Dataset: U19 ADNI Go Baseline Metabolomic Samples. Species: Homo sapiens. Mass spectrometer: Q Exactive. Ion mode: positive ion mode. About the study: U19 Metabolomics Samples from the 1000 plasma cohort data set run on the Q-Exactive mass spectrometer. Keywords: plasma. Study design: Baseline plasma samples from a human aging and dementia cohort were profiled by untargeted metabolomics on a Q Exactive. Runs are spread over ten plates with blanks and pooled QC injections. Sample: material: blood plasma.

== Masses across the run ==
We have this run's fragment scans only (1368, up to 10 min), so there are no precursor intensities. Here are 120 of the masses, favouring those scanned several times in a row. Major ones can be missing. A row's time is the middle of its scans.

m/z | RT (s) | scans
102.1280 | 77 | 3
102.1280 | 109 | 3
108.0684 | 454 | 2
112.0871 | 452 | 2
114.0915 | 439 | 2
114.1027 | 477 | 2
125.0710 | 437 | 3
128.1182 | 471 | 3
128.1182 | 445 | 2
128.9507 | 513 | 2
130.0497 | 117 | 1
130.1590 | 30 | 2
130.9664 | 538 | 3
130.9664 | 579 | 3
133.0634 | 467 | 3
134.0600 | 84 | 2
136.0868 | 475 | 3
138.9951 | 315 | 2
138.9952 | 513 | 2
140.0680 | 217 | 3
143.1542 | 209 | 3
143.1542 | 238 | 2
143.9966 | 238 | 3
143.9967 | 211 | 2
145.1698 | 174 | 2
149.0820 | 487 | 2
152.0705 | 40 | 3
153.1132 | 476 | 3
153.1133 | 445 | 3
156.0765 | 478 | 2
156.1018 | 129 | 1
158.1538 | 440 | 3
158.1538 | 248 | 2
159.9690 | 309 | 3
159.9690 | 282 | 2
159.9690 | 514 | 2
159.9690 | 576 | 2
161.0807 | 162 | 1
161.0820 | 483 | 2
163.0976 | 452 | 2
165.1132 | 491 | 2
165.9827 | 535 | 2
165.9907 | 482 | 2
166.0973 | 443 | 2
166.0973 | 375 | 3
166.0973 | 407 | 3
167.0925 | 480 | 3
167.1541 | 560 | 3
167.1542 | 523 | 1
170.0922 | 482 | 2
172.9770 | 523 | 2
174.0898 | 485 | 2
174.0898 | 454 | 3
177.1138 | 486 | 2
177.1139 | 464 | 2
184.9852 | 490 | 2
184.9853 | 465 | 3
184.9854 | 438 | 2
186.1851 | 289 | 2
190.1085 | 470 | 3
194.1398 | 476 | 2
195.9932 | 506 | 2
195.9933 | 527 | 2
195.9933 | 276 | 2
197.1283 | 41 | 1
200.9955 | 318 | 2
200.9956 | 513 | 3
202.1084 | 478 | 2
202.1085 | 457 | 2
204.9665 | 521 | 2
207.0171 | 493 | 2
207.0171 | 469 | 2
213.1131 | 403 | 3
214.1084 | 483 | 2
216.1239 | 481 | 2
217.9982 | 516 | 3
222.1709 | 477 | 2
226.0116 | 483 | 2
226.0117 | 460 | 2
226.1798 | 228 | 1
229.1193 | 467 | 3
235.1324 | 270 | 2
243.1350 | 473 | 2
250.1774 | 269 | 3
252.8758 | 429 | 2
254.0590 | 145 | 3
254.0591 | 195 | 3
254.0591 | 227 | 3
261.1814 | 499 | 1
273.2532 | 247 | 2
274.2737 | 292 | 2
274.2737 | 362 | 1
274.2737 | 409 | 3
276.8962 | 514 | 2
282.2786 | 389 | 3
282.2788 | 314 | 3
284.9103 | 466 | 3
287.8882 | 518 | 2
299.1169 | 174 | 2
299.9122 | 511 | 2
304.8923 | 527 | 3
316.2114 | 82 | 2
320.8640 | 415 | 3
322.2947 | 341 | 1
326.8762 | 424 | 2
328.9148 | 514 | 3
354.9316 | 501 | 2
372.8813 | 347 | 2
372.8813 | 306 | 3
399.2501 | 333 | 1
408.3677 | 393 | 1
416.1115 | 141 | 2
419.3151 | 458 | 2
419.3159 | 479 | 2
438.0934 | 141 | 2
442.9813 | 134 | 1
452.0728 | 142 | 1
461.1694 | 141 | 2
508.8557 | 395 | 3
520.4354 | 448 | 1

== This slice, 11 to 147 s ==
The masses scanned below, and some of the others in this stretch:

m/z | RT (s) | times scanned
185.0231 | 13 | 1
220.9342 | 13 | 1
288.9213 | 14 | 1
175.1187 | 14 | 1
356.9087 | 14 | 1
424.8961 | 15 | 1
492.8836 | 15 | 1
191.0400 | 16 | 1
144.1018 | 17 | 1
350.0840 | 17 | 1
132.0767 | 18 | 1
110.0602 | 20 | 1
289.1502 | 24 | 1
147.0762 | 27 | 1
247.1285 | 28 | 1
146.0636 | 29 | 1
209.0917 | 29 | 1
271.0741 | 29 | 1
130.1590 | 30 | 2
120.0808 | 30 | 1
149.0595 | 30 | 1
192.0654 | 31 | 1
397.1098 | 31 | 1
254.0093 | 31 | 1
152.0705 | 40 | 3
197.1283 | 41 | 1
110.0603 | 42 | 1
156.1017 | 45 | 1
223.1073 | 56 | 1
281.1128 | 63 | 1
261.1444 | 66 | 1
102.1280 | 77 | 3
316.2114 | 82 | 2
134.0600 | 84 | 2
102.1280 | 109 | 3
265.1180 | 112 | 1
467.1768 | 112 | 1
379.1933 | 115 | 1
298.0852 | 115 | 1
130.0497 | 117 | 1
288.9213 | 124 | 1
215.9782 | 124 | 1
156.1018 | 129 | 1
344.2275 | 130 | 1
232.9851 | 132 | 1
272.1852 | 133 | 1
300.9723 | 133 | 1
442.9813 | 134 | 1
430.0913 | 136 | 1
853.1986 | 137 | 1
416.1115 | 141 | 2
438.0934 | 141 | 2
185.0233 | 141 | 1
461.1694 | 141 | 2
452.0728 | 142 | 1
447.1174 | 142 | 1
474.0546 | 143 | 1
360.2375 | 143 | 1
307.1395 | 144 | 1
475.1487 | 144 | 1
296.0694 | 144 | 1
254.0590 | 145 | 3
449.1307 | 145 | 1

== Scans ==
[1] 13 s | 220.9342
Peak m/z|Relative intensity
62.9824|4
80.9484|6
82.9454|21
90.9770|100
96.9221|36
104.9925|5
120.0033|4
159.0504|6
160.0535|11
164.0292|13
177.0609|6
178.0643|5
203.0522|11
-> Likely inorganic or metal-containing ion. A better scan would help confirm this.

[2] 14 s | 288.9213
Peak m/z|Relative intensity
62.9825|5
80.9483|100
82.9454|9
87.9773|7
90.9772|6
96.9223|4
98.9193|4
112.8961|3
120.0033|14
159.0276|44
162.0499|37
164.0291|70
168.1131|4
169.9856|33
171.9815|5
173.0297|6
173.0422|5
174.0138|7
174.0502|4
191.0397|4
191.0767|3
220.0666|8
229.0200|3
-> Likely inorganic or metal-containing ion. A better scan would help confirm this.

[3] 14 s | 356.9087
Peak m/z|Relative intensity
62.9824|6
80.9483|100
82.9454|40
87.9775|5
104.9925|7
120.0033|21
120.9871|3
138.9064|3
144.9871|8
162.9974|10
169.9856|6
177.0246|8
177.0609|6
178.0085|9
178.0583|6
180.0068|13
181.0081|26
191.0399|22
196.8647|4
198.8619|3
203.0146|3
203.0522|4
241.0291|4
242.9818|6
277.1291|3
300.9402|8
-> Likely inorganic or metal-containing ion. A better scan would help confirm this.

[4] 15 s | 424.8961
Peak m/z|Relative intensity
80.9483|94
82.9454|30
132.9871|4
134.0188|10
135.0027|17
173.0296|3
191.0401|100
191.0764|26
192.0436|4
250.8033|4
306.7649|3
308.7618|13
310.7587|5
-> Likely inorganic or metal-containing ion. A better scan would help confirm this.

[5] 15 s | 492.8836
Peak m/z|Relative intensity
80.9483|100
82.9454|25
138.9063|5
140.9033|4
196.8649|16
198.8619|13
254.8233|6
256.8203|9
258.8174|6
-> Likely inorganic or metal-containing ion.

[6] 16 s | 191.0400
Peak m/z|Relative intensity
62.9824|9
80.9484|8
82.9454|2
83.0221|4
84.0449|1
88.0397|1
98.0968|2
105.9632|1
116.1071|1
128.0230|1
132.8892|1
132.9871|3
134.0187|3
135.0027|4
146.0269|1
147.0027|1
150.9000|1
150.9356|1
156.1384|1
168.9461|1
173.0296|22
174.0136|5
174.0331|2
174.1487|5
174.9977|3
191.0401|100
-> Neutral losses: NH3 to 174.0136, H2O to 173.0296. Formula: undetermined. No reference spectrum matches.

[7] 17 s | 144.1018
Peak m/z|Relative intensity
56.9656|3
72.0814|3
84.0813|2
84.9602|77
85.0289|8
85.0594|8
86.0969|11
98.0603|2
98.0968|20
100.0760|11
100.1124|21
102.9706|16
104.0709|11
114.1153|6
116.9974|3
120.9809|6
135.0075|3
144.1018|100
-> Composition C7H14NO2+; not identified further.

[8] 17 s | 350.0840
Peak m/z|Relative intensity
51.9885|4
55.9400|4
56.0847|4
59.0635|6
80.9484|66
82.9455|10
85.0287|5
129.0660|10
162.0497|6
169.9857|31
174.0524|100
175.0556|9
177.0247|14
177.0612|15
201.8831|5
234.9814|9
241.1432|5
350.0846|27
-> Tentatively Acetaminophen glucuronide, CC(=O)Nc1ccc(OC2OC(C(=O)O)C(O)C(O)C2O)cc1 or a related isomer (C14H17NO8, [M+Na]+).

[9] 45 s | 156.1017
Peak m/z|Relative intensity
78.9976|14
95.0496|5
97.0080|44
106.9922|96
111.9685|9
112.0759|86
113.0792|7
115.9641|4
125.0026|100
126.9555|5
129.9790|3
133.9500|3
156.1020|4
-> Composition C8H14NO2+; not identified further. Some main peaks are unassigned, so the spectrum may be mixed.

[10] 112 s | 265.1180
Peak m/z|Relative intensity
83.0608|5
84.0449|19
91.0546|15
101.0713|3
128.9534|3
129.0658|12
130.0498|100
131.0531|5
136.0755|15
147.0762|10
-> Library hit: Phenylacetylglutamine; C13H16N2O4; [M+H]+; NC(=O)CCC(NC(=O)Cc1ccccc1)C(=O)O. A positional isomer or stereoisomer could give the same spectrum. (Organic acids and derivatives / Carboxylic acids and derivatives).
Peak assignments:
  83.0608 C4H7N2+
  84.0449 C4H6NO+
  91.0546 C7H7+ benzyl/tropylium
  101.0713 C4H9N2O+
  129.0658 C5H9N2O2+
  130.0498 C5H8NO3+ (piece *C(CCC(N)=O)C(=O)O)
  136.0755 C8H10NO+ (piece *NC(=O)Cc1ccccc1)
  147.0762 C5H11N2O3+ (piece *NC(CCC(N)=O)C(=O)O)

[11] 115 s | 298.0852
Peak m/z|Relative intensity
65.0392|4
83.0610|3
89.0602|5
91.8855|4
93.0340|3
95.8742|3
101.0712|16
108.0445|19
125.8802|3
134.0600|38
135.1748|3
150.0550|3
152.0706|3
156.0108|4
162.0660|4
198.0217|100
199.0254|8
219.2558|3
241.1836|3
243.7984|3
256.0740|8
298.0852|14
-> Likely formula C12H15N3O4S ([M+H]+, ion C12H16N3O4S+). Class: Benzene and substituted derivatives.
Peak assignments:
  89.0602 C4H9O2+
  101.0712 C4H9N2O+
  108.0445 C6H6NO+
  134.0600 C8H8NO+
  162.0660 C8H8N3O+
  198.0217 C8H8NO3S+
  298.0852 precursor

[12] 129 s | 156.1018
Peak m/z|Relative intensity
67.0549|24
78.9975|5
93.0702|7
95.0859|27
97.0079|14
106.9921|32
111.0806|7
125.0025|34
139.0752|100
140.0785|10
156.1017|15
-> Composition C8H14NO2+; not identified further.
Peak assignments:
  67.0549 C5H7+ (C3H7NO2 lost)
  93.0702 C7H9+ (CH5NO2 lost)
  95.0859 C7H11+ (CH3NO2 lost)
  111.0806 C7H11O+ (CH3NO lost)
  139.0752 C8H11O2+ (NH3 lost)
  156.1017 precursor

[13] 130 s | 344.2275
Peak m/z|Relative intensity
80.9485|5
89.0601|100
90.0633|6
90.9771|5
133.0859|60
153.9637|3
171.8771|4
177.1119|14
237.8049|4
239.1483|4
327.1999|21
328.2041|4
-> [M+NH4]+ of C14H30O8: heptaethylene glycol, OCCOCCOCCOCCOCCOCCOCCO. Class: Organooxygen compounds.
Chance of each structure for C14H30O8 [M+NH4]+:
  heptaethylene glycol, OCCOCCOCCOCCOCCOCCOCCO (0.95)
  none of these (0.05)
Peak assignments:
  89.0601 C4H9O2+ (piece *CCOCCO)
  133.0859 C6H13O3+ (piece *CCOCCOCCO)
  177.1119 C8H17O4+ (piece *CCOCCOCCOCCO)
  239.1483 C10H23O6+ (piece *OCCOCCOCCOCCOCCO)

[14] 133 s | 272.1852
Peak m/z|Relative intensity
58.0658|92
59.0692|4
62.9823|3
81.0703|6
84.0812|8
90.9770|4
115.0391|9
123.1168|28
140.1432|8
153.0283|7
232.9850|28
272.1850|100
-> Likely formula C14H25NO4 ([M+H]+, ion C14H26NO4+).
Chance of each structure for C14H25NO4 [M+H]+:
  CC1(C)CC(OC(=O)CCCC(=O)O)CC(C)(C)N1 (0.40)
  COC(=O)CCC(=O)OC1CC(C)(C)NC(C)(C)C1 (0.32)
  CC(CC(=O)OC1CC(C)(C)NC(C)(C)C1)C(=O)O (0.08)
  none of these (0.20)
Peak assignments:
  58.0658 C3H8N+
  81.0703 C6H9+
  84.0812 C5H10N+
  115.0391 C5H7O3+
  123.1168 C9H15+
  140.1432 C9H18N+
  272.1850 precursor

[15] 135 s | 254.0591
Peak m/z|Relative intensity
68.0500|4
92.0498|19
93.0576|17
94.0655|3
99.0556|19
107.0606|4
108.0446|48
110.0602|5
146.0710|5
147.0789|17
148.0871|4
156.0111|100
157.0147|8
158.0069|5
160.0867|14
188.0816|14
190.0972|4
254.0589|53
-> Composition C10H12N3O3S+; not identified further. Class: Benzene and substituted derivatives.
Peak assignments:
  68.0500 C4H6N+
  92.0498 C6H6N+
  93.0576 C6H7N+•
  99.0556 C4H7N2O+
  108.0446 C6H6NO+
  110.0602 C6H8NO+
  146.0710 C8H8N3+
  147.0789 C8H9N3+•
  156.0111 C6H6NO2S+ (C4H6N2O lost)
  160.0867 C9H10N3+ (CH2O3S lost)
  188.0816 C10H10N3O+ (H2O2S lost)
  254.0589 precursor

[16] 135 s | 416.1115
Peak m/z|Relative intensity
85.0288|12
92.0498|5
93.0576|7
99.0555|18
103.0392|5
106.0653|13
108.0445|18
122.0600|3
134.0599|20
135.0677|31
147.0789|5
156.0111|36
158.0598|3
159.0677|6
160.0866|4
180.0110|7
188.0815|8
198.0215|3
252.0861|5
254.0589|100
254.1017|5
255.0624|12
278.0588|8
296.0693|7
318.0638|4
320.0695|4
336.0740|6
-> Tentatively Cc1cc(NS(=O)(=O)c2ccc(NC3OC(CO)C(O)C(O)C3O)cc2)no1 (C16H21N3O8S, [M+H]+). Class: Benzene and substituted derivatives.
Chance of each structure for C16H21N3O8S [M+H]+:
  Cc1cc(NS(=O)(=O)c2ccc(NC3OC(CO)C(O)C(O)C3O)cc2)no1 (0.63)
  none of these (0.37)
Peak assignments:
  85.0288 C4H5O2+
  92.0498 C6H6N+
  99.0555 C4H7N2O+
  103.0392 C4H7O3+
  106.0653 C7H8N+
  108.0445 C6H6NO+
  134.0599 C8H8NO+
  135.0677 C8H9NO+•
  156.0111 C6H6NO2S+
  160.0866 C9H10N3+
  180.0110 C8H6NO2S+
  188.0815 C10H10N3O+
  252.0861 C12H14NO5+
  254.0589 C10H12N3O3S+
  254.1017 C12H16NO5+
  278.0588 C12H12N3O3S+
  296.0693 C12H14N3O4S+
  336.0740 C12H18NO8S+ (C4H4N2 lost)

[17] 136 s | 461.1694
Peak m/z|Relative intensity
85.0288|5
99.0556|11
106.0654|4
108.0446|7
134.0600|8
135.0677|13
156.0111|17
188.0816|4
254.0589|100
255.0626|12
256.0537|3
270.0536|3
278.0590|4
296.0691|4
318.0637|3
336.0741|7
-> Small ions: 108.0446 C6H6NO+, 99.0556 C4H7N2O+. Formula: undetermined. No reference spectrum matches.

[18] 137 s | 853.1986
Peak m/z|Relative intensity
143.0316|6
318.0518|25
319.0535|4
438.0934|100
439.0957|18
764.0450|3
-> Elutes with scan 16, and together they fit one molecule, C16H21N3O8S, as [M+H]+ there and [2M+Na]+ here. Tentatively Cc1cc(NS(=O)(=O)c2ccc(NC3OC(CO)C(O)C(O)C3O)cc2)no1 (C16H21N3O8S, [2M+Na]+). Class: Benzene and substituted derivatives. This ion alone may not settle the call.

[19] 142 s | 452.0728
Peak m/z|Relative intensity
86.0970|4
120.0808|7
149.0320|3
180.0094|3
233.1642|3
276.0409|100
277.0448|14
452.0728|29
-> Likely Cc1cc(N(C2OC(C(=O)O)C(O)C(O)C2O)S(=O)(=O)c2ccc(N)cc2)no1 (C16H19N3O9S, [M+Na]+).
Chance of each structure for C16H19N3O9S [M+Na]+:
  Cc1cc(N(C2OC(C(=O)O)C(O)C(O)C2O)S(=O)(=O)c2ccc(N)cc2)no1 (0.71)
  none of these (0.29)
Peak assignments:
  86.0970 C5H12N+
  120.0808 C8H10N+
  452.0728 precursor

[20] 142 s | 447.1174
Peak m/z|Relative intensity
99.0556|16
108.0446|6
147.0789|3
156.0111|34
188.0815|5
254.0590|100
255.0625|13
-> Comes out with scan 19, and together they fit one molecule, C16H19N3O9S, as [M+Na]+ there and [M+NH4]+ here. Likely Cc1cc(N(C2OC(C(=O)O)C(O)C(O)C2O)S(=O)(=O)c2ccc(N)cc2)no1 (C16H19N3O9S, [M+NH4]+).
Chance of each structure for C16H19N3O9S [M+NH4]+:
  Cc1cc(N(C2OC(C(=O)O)C(O)C(O)C2O)S(=O)(=O)c2ccc(N)cc2)no1 (0.72)
  none of these (0.28)
Peak assignments:
  99.0556 C4H7N2O+
  108.0446 C6H6NO+
  156.0111 C6H6NO2S+ (piece *S(=O)(=O)c1ccc(N)cc1)
  188.0815 C10H10N3O+
  254.0590 C10H12N3O3S+ (piece *N(c1cc(C)on1)S(=O)(=O)c1ccc(N)cc1)

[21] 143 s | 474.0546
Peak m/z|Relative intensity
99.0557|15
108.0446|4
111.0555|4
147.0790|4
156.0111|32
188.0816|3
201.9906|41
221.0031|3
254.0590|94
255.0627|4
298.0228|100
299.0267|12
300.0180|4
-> Comes out with scan 19, and together they fit one molecule, C16H19N3O9S, as [M+Na]+ there and [M+2Na-H]+ here. From this scan alone: Neutral losses: C6H8O6 to 298.0228. Small ions: 99.0557 C4H7N2O+. Formula: undetermined. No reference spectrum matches.

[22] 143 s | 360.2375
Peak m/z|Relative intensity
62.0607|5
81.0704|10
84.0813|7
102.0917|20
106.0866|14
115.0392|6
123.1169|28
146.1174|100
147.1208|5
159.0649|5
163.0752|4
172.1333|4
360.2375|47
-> Likely formula C18H33NO6 ([M+H]+, ion C18H34NO6+).
Chance of each structure for C18H33NO6 [M+H]+:
  COC(=O)CCC(=O)OC1CC(C)(C)N(OCC(C)(C)O)C(C)(C)C1 (0.04)
  CC(C)(O)CON1C(C)(C)CC(OC(=O)CCCC(=O)O)CC1(C)C (0.03)
  CC1(C)CC(O)CC(C)(C)N1CCOCCOC(=O)CCCC(=O)O (in silico) (0.03)
  none of these (0.90)
Peak assignments:
  62.0607 C2H8NO+
  81.0704 C6H9+
  84.0813 C5H10N+
  102.0917 C5H12NO+
  106.0866 C4H12NO2+
  115.0392 C5H7O3+
  123.1169 C9H15+
  146.1174 C7H16NO2+
  159.0649 C7H11O4+
  360.2375 precursor

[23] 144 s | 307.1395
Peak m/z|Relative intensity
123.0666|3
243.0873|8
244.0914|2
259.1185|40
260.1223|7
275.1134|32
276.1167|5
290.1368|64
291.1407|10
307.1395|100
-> Likely formula C14H18N4O4 ([M+H]+, ion C14H19N4O4+). Class: Phenol ethers.
Chance of each structure for C14H18N4O4 [M+H]+:
  COc1cc(Cc2cnc(=N)n(O)c2N)cc(OC)c1OC (0.44)
  COc1cc(Cc2cn(O)c(=N)nc2N)cc(OC)c1OC (0.13)
  COc1ccc(Cc2cnc(=N)n(O)c2N)c(OC)c1OC (0.06)
  COc1cc(OC)c(OC)cc1Cc1cnc(=N)n(O)c1N (in silico) (0.03)
  COc1cc(Cc2cnc(N)nc2NO)cc(OC)c1OC (0.03)
  none of these (0.31)
Peak assignments:
  123.0666 C5H7N4+
  243.0873 C12H11N4O2+
  259.1185 C13H15N4O2+ (CH4O2 lost)
  275.1134 C13H15N4O3+ (CH4O lost)
  290.1368 C14H18N4O3+•
  307.1395 precursor

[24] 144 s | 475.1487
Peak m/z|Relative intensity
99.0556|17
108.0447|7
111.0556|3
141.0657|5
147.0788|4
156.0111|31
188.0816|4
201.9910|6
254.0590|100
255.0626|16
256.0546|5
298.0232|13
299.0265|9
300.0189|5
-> Small ions: 108.0447 C6H6NO+, 99.0556 C4H7N2O+. Formula: undetermined. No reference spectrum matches.

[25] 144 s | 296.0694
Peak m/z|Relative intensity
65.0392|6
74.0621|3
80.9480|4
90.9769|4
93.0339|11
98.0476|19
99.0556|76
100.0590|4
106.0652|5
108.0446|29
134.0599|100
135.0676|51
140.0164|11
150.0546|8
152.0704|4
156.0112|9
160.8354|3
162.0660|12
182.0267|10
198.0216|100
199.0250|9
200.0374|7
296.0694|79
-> Tentatively Acetyl-sulfamethoxazole, CC(=O)Nc1ccc(S(=O)(=O)Nc2cc(C)on2)cc1 (C12H13N3O4S, [M+H]+). Class: Benzene and substituted derivatives.
Chance of each structure for C12H13N3O4S [M+H]+:
  Acetyl-sulfamethoxazole, CC(=O)Nc1ccc(S(=O)(=O)Nc2cc(C)on2)cc1 (0.65)
  CC(=O)Nc1ccc(S(=O)(=O)Nc2ncc(C)o2)cc1 (in silico) (0.03)
  none of these (0.32)
Peak assignments:
  65.0392 C5H5+
  93.0339 C6H5O+
  99.0556 C4H7N2O+
  106.0652 C7H8N+
  108.0446 C6H6NO+
  134.0599 C8H8NO+
  135.0676 C8H9NO+•
  140.0164 C6H6NOS+
  150.0546 C8H8NO2+
  156.0112 C6H6NO2S+
  162.0660 C8H8N3O+
  182.0267 C8H8NO2S+
  198.0216 C8H8NO3S+ (C4H6N2O lost)
  200.0374 C8H10NO3S+ (C4H4N2O lost)
  296.0694 precursor

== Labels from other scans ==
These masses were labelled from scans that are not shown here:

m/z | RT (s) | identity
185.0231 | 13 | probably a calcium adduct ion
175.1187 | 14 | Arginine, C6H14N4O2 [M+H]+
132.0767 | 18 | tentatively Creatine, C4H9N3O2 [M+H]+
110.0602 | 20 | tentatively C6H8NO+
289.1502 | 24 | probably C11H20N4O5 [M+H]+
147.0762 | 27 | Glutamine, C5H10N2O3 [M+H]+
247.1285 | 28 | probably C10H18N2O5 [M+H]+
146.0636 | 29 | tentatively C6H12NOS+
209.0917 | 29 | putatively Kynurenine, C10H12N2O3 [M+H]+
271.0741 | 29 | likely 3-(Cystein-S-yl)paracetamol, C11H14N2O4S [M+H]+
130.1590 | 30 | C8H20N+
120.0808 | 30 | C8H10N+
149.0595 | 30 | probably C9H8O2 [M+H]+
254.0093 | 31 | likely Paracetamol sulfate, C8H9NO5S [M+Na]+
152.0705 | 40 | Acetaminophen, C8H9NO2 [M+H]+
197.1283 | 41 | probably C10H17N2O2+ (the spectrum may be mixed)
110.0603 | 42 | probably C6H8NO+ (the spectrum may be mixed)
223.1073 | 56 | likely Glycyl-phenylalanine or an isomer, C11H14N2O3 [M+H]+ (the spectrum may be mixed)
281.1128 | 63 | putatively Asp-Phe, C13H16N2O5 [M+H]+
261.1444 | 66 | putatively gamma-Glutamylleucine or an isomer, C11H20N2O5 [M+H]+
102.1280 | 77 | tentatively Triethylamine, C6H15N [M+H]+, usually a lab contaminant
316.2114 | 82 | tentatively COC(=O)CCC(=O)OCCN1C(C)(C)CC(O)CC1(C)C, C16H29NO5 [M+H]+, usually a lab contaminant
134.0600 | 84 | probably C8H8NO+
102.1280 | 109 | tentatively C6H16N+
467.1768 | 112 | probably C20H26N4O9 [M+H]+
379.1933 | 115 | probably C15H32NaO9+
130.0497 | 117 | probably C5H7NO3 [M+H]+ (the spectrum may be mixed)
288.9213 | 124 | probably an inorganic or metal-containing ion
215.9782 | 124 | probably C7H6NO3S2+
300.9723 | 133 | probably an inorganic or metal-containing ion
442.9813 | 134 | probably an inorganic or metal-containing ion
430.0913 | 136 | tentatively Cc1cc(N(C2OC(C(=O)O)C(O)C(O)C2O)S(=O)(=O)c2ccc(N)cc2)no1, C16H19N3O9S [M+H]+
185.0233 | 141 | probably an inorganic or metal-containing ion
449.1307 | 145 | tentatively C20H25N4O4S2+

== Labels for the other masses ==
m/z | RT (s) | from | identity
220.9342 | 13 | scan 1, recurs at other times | probably an inorganic or metal-containing ion (perhaps background, or a peak's tail)
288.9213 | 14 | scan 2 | probably an inorganic or metal-containing ion
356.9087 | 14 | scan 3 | probably an inorganic or metal-containing ion
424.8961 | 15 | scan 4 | probably an inorganic or metal-containing ion
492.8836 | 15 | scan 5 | probably an inorganic or metal-containing ion
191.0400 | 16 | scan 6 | not assigned
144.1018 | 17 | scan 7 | probably C7H14NO2+
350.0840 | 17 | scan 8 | tentatively Acetaminophen glucuronide or an isomer, C14H17NO8 [M+Na]+
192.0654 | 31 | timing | probably [M+H-NH3]+ of the molecule that gives 209.0917 (putatively Kynurenine)
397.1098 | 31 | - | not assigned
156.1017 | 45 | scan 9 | probably C8H14NO2+ (the spectrum may be mixed)
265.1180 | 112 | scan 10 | putatively Phenylacetylglutamine, C13H16N2O4 [M+H]+
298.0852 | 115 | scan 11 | probably C12H15N3O4S [M+H]+
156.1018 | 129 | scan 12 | C8H14NO2+
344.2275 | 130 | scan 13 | heptaethylene glycol, C14H30O8 [M+NH4]+, usually a lab contaminant
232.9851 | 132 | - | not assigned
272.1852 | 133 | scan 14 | probably C14H25NO4 [M+H]+
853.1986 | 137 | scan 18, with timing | probably [2M+Na]+ of the molecule that gives 416.1115 (C16H21N3O8S)
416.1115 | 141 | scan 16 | tentatively Cc1cc(NS(=O)(=O)c2ccc(NC3OC(CO)C(O)C(O)C3O)cc2)no1, C16H21N3O8S [M+H]+
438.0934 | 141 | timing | probably [M+Na]+ of the molecule that gives 416.1115 (C16H21N3O8S)
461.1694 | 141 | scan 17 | not assigned
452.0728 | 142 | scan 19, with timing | probably [M+Na]+ of the molecule that gives 447.1174 (C16H19N3O9S)
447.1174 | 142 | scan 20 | likely Cc1cc(N(C2OC(C(=O)O)C(O)C(O)C2O)S(=O)(=O)c2ccc(N)cc2)no1, C16H19N3O9S [M+NH4]+
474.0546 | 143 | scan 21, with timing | probably [M+2Na-H]+ of the molecule that gives 447.1174 (C16H19N3O9S)
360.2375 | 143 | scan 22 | probably C18H33NO6 [M+H]+
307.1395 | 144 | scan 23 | probably C14H18N4O4 [M+H]+
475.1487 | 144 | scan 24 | not assigned
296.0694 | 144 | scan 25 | tentatively Acetyl-sulfamethoxazole, C12H13N3O4S [M+H]+
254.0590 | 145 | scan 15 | C10H12N3O3S+

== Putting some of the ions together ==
- At 29 s, 2 masses probably come from one molecule, putatively Kynurenine (C10H12N2O3): 209.0917 [M+H]+ and 192.0654 [M+H-NH3]+.
- At 141 s, 3 masses probably come from one molecule, tentatively Cc1cc(NS(=O)(=O)c2ccc(NC3OC(CO)C(O)C(O)C3O)cc2)no1 (C16H21N3O8S): 416.1115 [M+H]+, 438.0934 [M+Na]+ and 853.1986 [2M+Na]+.
- At 142 s, 3 masses probably come from one molecule, likely Cc1cc(N(C2OC(C(=O)O)C(O)C(O)C2O)S(=O)(=O)c2ccc(N)cc2)no1 (C16H19N3O9S): 447.1174 [M+NH4]+, 452.0728 [M+Na]+ and 474.0546 [M+2Na-H]+.